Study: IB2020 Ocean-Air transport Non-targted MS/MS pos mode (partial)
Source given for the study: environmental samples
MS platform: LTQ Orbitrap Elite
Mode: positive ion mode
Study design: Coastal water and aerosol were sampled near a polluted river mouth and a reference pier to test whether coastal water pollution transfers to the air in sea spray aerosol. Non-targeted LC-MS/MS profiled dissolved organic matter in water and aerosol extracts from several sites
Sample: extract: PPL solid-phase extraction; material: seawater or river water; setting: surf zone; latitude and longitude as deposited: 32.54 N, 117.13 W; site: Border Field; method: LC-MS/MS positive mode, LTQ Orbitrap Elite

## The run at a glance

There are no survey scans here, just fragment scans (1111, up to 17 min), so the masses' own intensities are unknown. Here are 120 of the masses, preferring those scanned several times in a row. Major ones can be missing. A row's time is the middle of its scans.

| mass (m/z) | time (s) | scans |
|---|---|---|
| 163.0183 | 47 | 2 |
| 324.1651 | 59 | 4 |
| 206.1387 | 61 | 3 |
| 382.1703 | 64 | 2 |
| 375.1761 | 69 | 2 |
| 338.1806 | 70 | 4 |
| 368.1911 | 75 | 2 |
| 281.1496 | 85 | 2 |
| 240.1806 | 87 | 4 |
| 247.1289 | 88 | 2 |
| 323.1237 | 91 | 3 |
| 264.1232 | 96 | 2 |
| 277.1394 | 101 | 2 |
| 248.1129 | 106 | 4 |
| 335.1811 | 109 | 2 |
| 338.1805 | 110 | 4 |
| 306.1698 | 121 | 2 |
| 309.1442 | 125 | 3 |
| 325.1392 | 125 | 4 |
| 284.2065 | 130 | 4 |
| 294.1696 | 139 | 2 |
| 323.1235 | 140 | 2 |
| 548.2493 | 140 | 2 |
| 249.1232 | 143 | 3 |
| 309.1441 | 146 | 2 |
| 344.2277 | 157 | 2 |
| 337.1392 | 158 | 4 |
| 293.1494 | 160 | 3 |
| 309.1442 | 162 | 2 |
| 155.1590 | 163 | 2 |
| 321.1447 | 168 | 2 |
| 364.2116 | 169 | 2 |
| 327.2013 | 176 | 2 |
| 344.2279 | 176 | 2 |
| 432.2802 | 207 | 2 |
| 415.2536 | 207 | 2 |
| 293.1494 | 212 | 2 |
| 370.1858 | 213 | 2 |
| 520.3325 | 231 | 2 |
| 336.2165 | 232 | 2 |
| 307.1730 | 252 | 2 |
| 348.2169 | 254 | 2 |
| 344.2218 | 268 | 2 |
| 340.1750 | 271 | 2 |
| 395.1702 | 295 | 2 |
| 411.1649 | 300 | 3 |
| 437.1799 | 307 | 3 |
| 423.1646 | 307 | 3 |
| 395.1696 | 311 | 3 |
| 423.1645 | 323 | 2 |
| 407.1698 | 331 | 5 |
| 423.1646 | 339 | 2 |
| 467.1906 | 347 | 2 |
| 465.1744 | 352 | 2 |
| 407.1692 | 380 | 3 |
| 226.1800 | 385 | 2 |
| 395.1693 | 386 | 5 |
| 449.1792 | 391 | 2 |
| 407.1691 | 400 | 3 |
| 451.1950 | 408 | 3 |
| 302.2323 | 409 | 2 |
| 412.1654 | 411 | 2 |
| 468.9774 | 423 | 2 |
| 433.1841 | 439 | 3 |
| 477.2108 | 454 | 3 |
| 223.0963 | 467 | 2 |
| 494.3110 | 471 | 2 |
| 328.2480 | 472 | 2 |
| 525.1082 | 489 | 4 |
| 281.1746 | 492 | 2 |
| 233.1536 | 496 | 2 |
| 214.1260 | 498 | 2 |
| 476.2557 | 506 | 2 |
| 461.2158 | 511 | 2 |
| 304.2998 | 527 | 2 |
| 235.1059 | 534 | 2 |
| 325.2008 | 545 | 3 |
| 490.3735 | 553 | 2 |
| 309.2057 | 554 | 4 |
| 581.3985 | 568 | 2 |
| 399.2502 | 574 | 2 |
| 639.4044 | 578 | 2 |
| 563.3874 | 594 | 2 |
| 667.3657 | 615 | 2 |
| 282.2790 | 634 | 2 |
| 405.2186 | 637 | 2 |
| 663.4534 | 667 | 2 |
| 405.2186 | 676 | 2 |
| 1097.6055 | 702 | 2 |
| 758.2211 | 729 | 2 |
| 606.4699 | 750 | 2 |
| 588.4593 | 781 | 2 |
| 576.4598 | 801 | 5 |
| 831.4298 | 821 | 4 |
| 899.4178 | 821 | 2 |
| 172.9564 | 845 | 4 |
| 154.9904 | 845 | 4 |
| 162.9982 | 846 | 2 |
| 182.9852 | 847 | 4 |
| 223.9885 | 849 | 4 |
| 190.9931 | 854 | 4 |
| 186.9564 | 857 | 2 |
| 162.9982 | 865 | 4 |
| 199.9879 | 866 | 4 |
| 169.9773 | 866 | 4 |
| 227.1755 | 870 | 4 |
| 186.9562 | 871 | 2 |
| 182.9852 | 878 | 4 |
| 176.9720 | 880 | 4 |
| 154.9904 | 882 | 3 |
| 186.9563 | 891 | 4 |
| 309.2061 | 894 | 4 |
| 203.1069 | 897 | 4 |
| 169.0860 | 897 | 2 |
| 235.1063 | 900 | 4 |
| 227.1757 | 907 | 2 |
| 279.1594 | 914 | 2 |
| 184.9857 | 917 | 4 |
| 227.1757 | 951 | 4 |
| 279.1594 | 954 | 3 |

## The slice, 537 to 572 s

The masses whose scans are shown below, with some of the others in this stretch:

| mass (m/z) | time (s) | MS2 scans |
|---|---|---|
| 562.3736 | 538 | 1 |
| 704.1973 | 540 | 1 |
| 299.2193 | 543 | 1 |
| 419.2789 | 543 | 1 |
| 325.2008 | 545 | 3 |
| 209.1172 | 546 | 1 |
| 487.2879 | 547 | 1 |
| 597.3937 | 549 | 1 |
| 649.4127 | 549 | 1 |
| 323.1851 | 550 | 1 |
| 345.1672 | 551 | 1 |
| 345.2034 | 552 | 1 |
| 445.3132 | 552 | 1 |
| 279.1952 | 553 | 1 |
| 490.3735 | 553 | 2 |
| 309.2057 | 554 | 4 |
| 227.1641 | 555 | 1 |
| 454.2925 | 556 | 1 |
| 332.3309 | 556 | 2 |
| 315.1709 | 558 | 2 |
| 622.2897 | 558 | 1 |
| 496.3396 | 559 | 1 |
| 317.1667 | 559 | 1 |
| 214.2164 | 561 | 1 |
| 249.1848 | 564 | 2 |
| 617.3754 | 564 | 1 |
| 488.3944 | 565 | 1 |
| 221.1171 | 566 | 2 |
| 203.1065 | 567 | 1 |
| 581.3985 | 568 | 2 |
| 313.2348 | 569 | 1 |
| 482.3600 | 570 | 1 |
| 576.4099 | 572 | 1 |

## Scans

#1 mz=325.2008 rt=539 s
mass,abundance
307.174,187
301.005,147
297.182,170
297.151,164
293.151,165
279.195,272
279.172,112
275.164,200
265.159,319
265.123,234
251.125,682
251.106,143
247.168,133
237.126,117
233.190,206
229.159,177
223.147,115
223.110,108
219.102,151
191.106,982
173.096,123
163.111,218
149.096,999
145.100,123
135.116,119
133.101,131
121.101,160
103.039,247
Best ion formula, uncertain: C18H29O5+.
Peak assignments: m/z 279.195 C17H27O3+ (CH2O2 lost); m/z 275.164 C17H23O3+; m/z 247.168 C16H23O2+ (C2H6O3 lost); m/z 237.126 C17H17O+; m/z 233.190 C16H25O+ (C2H4O4 lost); m/z 229.159 C16H21O+; m/z 223.147 C17H19+; m/z 223.110 C16H15O+; m/z 191.106 C12H15O2+; m/z 173.096 C12H13O+; m/z 163.111 C11H15O+; m/z 149.096 C10H13O+; m/z 145.100 C11H13+; m/z 135.116 C10H15+; m/z 133.101 C10H13+; m/z 121.101 C9H13+; m/z 103.039 C4H7O3+

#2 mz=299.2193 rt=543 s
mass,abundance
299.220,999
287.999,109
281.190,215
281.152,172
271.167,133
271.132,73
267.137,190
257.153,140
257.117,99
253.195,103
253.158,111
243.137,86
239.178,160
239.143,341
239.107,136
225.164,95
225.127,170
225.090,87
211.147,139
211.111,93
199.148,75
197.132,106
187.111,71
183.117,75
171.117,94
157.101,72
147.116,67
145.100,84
No formula scored well. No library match.

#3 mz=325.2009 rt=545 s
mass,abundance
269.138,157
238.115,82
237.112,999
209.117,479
Ion C18H29O5+, likely [M+H]+ of C18H28O5; structure open.
Peak assignments: m/z 269.138 C14H21O5+ (C4H8 lost); m/z 237.112 C13H17O4+ (C5H12O lost); m/z 209.117 C12H17O3+

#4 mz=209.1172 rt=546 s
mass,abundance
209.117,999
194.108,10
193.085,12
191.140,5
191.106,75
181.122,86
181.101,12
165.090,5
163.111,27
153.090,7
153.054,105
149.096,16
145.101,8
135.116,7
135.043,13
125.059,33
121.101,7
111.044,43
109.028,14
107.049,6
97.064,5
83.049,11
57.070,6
Ion formula C12H17O3+; adduct and structure open.
Peak assignments: m/z 209.117 precursor; m/z 193.085 C11H13O3+ (CH4 lost); m/z 191.106 C12H15O2+ (H2O lost); m/z 181.122 C11H17O2+ (CO lost); m/z 165.090 C10H13O2+ (C2H4O lost); m/z 163.111 C11H15O+ (CH2O2 lost); m/z 153.090 C9H13O2+ (C3H4O lost); m/z 153.054 C8H9O3+ (C4H8 lost); m/z 149.096 C10H13O+ (C2H4O2 lost); m/z 145.101 C11H13+ (CH2O2 + H2O lost); m/z 135.116 C10H15+ (C2H2O3 lost); m/z 135.043 C8H7O2+ (C4H10O lost); m/z 125.059 C7H9O2+ (C5H8O lost); m/z 121.101 C9H13+ (C3H4O3 lost); m/z 111.044 C6H7O2+ (C6H10O lost); m/z 109.028 C6H5O2+; m/z 107.049 C7H7O+; m/z 97.064 C6H9O+; m/z 83.049 C5H7O+; m/z 57.070 C4H9+

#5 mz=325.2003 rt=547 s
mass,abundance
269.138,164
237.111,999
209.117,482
Ion C18H29O5+, likely [M+H]+ of C18H28O5; structure open.
Peak assignments: m/z 269.138 C14H21O5+ (C4H8 lost); m/z 237.111 C13H17O4+ (C5H12O lost); m/z 209.117 C12H17O3+

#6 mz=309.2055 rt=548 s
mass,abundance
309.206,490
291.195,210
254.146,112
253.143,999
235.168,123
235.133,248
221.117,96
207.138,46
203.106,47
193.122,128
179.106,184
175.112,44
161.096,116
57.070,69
Ion formula C18H29O4+; adduct and structure open.
Peak assignments: m/z 309.206 precursor; m/z 291.195 C18H27O3+ (H2O lost); m/z 253.143 C14H21O4+ (C4H8 lost); m/z 235.168 C15H23O2+ (C3H6O2 lost); m/z 235.133 C14H19O3+ (C4H10O lost); m/z 221.117 C13H17O3+ (C5H12O lost); m/z 207.138 C13H19O2+; m/z 193.122 C12H17O2+; m/z 179.106 C11H15O2+; m/z 175.112 C12H15O+; m/z 161.096 C11H13O+; m/z 57.070 C4H9+

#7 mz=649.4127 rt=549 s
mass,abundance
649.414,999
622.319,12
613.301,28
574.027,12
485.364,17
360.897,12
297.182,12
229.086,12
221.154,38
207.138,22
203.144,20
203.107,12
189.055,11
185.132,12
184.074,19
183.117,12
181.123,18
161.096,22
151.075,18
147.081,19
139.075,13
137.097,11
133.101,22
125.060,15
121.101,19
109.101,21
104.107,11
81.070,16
Fragments with one fitting formula: 139.075 C8H11O2+, 121.101 C9H13+, 109.101 C8H13+, 104.107 C5H14NO+. Often a marker: 104.107 (choline); isomers are possible. No formula scored well. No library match.

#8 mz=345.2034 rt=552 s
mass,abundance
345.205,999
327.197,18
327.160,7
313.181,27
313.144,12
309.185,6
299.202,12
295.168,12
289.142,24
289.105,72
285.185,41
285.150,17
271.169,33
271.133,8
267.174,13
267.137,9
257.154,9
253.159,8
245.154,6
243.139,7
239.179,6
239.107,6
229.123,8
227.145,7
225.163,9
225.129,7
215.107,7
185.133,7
Reads as calcium adduct ion (CaC13H34N2O4Na+).

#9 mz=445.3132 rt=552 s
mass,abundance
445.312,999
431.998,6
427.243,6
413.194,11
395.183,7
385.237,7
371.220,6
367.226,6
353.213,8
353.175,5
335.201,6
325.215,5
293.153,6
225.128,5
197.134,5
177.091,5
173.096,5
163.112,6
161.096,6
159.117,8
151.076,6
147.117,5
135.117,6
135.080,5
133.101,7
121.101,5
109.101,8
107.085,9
Ion formula C22H46NaO7+; adduct and structure open. Another ion of the same compound would help confirm this.

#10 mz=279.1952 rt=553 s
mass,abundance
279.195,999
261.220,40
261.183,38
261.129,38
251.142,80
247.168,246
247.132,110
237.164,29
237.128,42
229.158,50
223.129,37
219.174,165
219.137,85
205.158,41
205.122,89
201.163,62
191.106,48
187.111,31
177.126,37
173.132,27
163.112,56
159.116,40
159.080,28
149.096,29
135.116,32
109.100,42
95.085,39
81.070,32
Ion formula C17H27O3+; adduct and structure open.
Peak assignments: m/z 279.195 precursor; m/z 261.183 C17H25O2+ (H2O lost); m/z 247.168 C16H23O2+ (CH4O lost); m/z 229.158 C16H21O+; m/z 219.174 C15H23O+ (C2H4O2 lost); m/z 219.137 C14H19O2+ (C3H8O lost); m/z 205.158 C14H21O+ (C3H6O2 lost); m/z 205.122 C13H17O2+ (C4H10O lost); m/z 201.163 C15H21+ (C2H6O3 lost); m/z 191.106 C12H15O2+ (C5H12O lost); m/z 177.126 C12H17O+; m/z 173.132 C13H17+; m/z 163.112 C11H15O+; m/z 159.116 C12H15+; m/z 149.096 C10H13O+; m/z 135.116 C10H15+; m/z 109.100 C8H13+; m/z 95.085 C7H11+; m/z 81.070 C6H9+

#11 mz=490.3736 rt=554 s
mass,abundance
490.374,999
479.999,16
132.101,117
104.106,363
[M+H]+ of C26H51NO7; probably LDGCC 16:0, CCCCCCCCCCCCCCCC(=O)OCC(O)COC(OCC[N+](C)(C)C)C(=O)[O-] or a near isomer.
Peak assignments: m/z 490.374 precursor; m/z 132.101 C6H14NO2+; m/z 104.106 C5H14NO+

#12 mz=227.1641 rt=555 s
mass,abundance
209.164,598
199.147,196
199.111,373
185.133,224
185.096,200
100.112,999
Ion formula C13H23O3+; adduct and structure open. This scan alone may not settle the call.

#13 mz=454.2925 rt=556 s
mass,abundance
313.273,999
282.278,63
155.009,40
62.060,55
Level 3: LPE 16:0 | C21H44NO7P | [M+H]+.
Peak assignments: m/z 313.273 C19H37O3+; m/z 282.278 C18H36NO+; m/z 155.009 C3H8O5P+; m/z 62.060 C2H8NO+

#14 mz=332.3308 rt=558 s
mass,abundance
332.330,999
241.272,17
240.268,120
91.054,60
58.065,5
[M]+ of C23H42N: Benzyl-dimethyl-tetradecylammonium, CCCCCCCCCCCCCC[N+](C)(C)Cc1ccccc1, or an isomer much like it.
Peak assignments: m/z 332.330 precursor; m/z 240.268 C16H34N+ (C7H8 lost); m/z 91.054 C7H7+; m/z 58.065 C3H8N+

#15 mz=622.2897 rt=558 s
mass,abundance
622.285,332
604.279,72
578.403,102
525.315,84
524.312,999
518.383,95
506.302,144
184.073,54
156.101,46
Neutral losses: H3PO4 to 524.312. Ranked ion formulas (unconfirmed): C33H46NNaO7P+ 0.37. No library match.

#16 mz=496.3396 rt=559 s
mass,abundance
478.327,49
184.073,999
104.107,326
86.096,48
lysophosphatidylcholine; LPC 16:0; C24H50NO7P; [M+H]+. The spectrum gives chain length, not branching or attachment site.
Peak assignments: m/z 478.327 C24H49NO6P+ (H2O lost); m/z 184.073 C5H15NO4P+; m/z 104.107 C5H14NO+; m/z 86.096 C5H12N+

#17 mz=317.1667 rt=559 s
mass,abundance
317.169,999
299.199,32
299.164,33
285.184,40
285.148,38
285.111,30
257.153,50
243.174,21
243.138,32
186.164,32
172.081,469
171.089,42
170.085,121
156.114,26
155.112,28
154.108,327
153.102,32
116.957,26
Fragments with one fitting formula: 154.108 C6H12N5+, 153.102 C8H13N2O+. No formula scored well. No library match.

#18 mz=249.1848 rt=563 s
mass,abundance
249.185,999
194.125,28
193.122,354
[M+H]+ of C16H24O2, probably 3',5'-Bis(tert-butyl)-4'-hydroxyacetophenone, CC(=O)c1cc(C(C)(C)C)c(O)c(C(C)(C)C)c1.
Candidates for C16H24O2 [M+H]+, with the chance of each: 3',5'-Bis(tert-butyl)-4'-hydroxyacetophenone, CC(=O)c1cc(C(C)(C)C)c(O)c(C(C)(C)C)c1, p=0.75; 1-(3,5-ditert-butyl-2-hydroxyphenyl)ethanone, CC(=O)c1cc(C(C)(C)C)cc(C(C)(C)C)c1O, p=0.03; 7-tert-butyl-2,2,8-trimethyl-3,4-dihydrochromen-6-ol, Cc1c2c(cc(O)c1C(C)(C)C)CCC(C)(C)O2, p=0.03; other, p=0.19
Peak assignments: m/z 249.185 precursor; m/z 193.122 C12H17O2+ from *c1cc(C(C)=O)cc(C(C)(C)C)c1O

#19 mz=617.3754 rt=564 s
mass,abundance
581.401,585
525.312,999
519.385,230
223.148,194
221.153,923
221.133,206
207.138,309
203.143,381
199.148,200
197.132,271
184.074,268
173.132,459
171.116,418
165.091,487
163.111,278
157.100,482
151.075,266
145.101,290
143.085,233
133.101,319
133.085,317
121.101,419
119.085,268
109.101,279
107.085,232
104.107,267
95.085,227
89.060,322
Fragments with one fitting formula: 173.132 C13H17+, 171.116 C13H15+, 165.091 C10H13O2+, 163.111 C11H15O+, 157.100 C12H13+, 151.075 C9H11O2+, 145.101 C11H13+, 143.085 C11H11+, 133.101 C10H13+, 133.085 C6H13O3+, 121.101 C9H13+, 119.085 C9H11+, 109.101 C8H13+, 107.085 C8H11+, 104.107 C5H14NO+, 95.085 C7H11+, 89.060 C4H9O2+. Often a marker: 133.085 (polyethylene glycol unit), 104.107 (choline), 89.060 (polyethylene glycol unit); isomers are possible. No formula scored well. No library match.

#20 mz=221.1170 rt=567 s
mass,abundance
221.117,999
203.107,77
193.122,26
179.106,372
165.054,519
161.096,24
Ion formula C13H17O3+; adduct and structure open.
Peak assignments: m/z 221.117 precursor; m/z 203.107 C13H15O2+ (H2O lost); m/z 193.122 C12H17O2+ (CO lost); m/z 179.106 C11H15O2+ (C2H2O lost); m/z 165.054 C9H9O3+ (C4H8 lost); m/z 161.096 C11H13O+ (C2H4O2 lost)

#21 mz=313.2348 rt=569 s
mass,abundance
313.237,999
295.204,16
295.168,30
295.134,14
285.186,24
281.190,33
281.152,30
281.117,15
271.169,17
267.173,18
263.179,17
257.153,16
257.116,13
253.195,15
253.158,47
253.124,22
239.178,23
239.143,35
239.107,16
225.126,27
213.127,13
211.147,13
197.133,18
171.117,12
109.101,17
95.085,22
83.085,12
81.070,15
Fragments with one fitting formula: 109.101 C8H13+, 95.085 C7H11+, 83.085 C6H11+, 81.070 C6H9+. No formula scored well. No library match.

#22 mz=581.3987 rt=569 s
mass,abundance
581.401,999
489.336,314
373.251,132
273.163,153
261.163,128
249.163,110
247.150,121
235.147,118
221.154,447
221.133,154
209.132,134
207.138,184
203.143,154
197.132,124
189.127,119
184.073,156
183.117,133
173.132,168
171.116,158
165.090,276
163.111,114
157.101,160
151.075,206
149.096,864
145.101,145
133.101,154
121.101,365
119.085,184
Fragments with one fitting formula: 173.132 C13H17+, 171.116 C13H15+, 165.090 C10H13O2+, 163.111 C11H15O+, 157.101 C12H13+, 151.075 C9H11O2+, 149.096 C10H13O+, 145.101 C11H13+, 133.101 C10H13+, 121.101 C9H13+, 119.085 C9H11+. No formula scored well. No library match.

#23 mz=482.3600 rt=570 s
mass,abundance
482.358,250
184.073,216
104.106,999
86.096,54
Likely the lipid LPC O-16:0 (C24H52NO6P, [M+H]+).
Peak assignments: m/z 482.358 precursor; m/z 184.073 C5H15NO4P+; m/z 104.106 C5H14NO+; m/z 86.096 C5H12N+

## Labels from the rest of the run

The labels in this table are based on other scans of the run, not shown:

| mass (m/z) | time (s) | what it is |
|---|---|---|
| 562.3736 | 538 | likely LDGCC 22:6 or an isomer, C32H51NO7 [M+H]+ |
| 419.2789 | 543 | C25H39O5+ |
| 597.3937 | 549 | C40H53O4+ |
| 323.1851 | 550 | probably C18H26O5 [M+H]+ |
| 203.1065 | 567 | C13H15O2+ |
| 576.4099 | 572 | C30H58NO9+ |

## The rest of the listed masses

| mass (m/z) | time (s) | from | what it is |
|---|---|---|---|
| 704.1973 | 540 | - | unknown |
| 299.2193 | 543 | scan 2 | unknown |
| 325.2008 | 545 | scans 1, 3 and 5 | probably C18H28O5 [M+H]+ |
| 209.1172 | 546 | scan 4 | C12H17O3+ |
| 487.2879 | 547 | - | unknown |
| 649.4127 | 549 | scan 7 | unknown |
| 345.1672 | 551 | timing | probably [M+Na]+ of the molecule that gives 323.1851 (C18H26O5) |
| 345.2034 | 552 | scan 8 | probably a calcium adduct ion |
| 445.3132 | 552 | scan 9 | probably C22H46NaO7+ |
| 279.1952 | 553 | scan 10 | C17H27O3+ |
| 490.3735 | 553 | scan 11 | likely LDGCC 16:0 or an isomer, C26H51NO7 [M+H]+ |
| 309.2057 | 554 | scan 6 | C18H29O4+ |
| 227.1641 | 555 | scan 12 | probably C13H23O3+ |
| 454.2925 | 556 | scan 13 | LPE 16:0, C21H44NO7P [M+H]+ |
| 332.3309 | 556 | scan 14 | Benzyl-dimethyl-tetradecylammonium or an isomer, C23H42N [M]+, usually a lab contaminant |
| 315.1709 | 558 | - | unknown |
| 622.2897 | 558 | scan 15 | unknown |
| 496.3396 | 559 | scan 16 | LPC 16:0, C24H50NO7P [M+H]+ |
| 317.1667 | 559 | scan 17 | unknown |
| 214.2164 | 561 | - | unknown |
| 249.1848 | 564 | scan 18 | likely 3',5'-Bis(tert-butyl)-4'-hydroxyacetophenone, C16H24O2 [M+H]+, usually a lab contaminant |
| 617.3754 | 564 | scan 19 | unknown |
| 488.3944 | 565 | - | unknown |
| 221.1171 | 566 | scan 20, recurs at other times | C13H17O3+ (perhaps background, or a peak's tail) |
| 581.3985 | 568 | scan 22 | unknown |
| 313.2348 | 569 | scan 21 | unknown |
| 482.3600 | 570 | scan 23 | likely LPC O-16:0, C24H52NO6P [M+H]+ |

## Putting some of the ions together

- At 550 s, 2 masses probably come from one molecule, C18H26O5: 323.1851 [M+H]+ and 345.1672 [M+Na]+.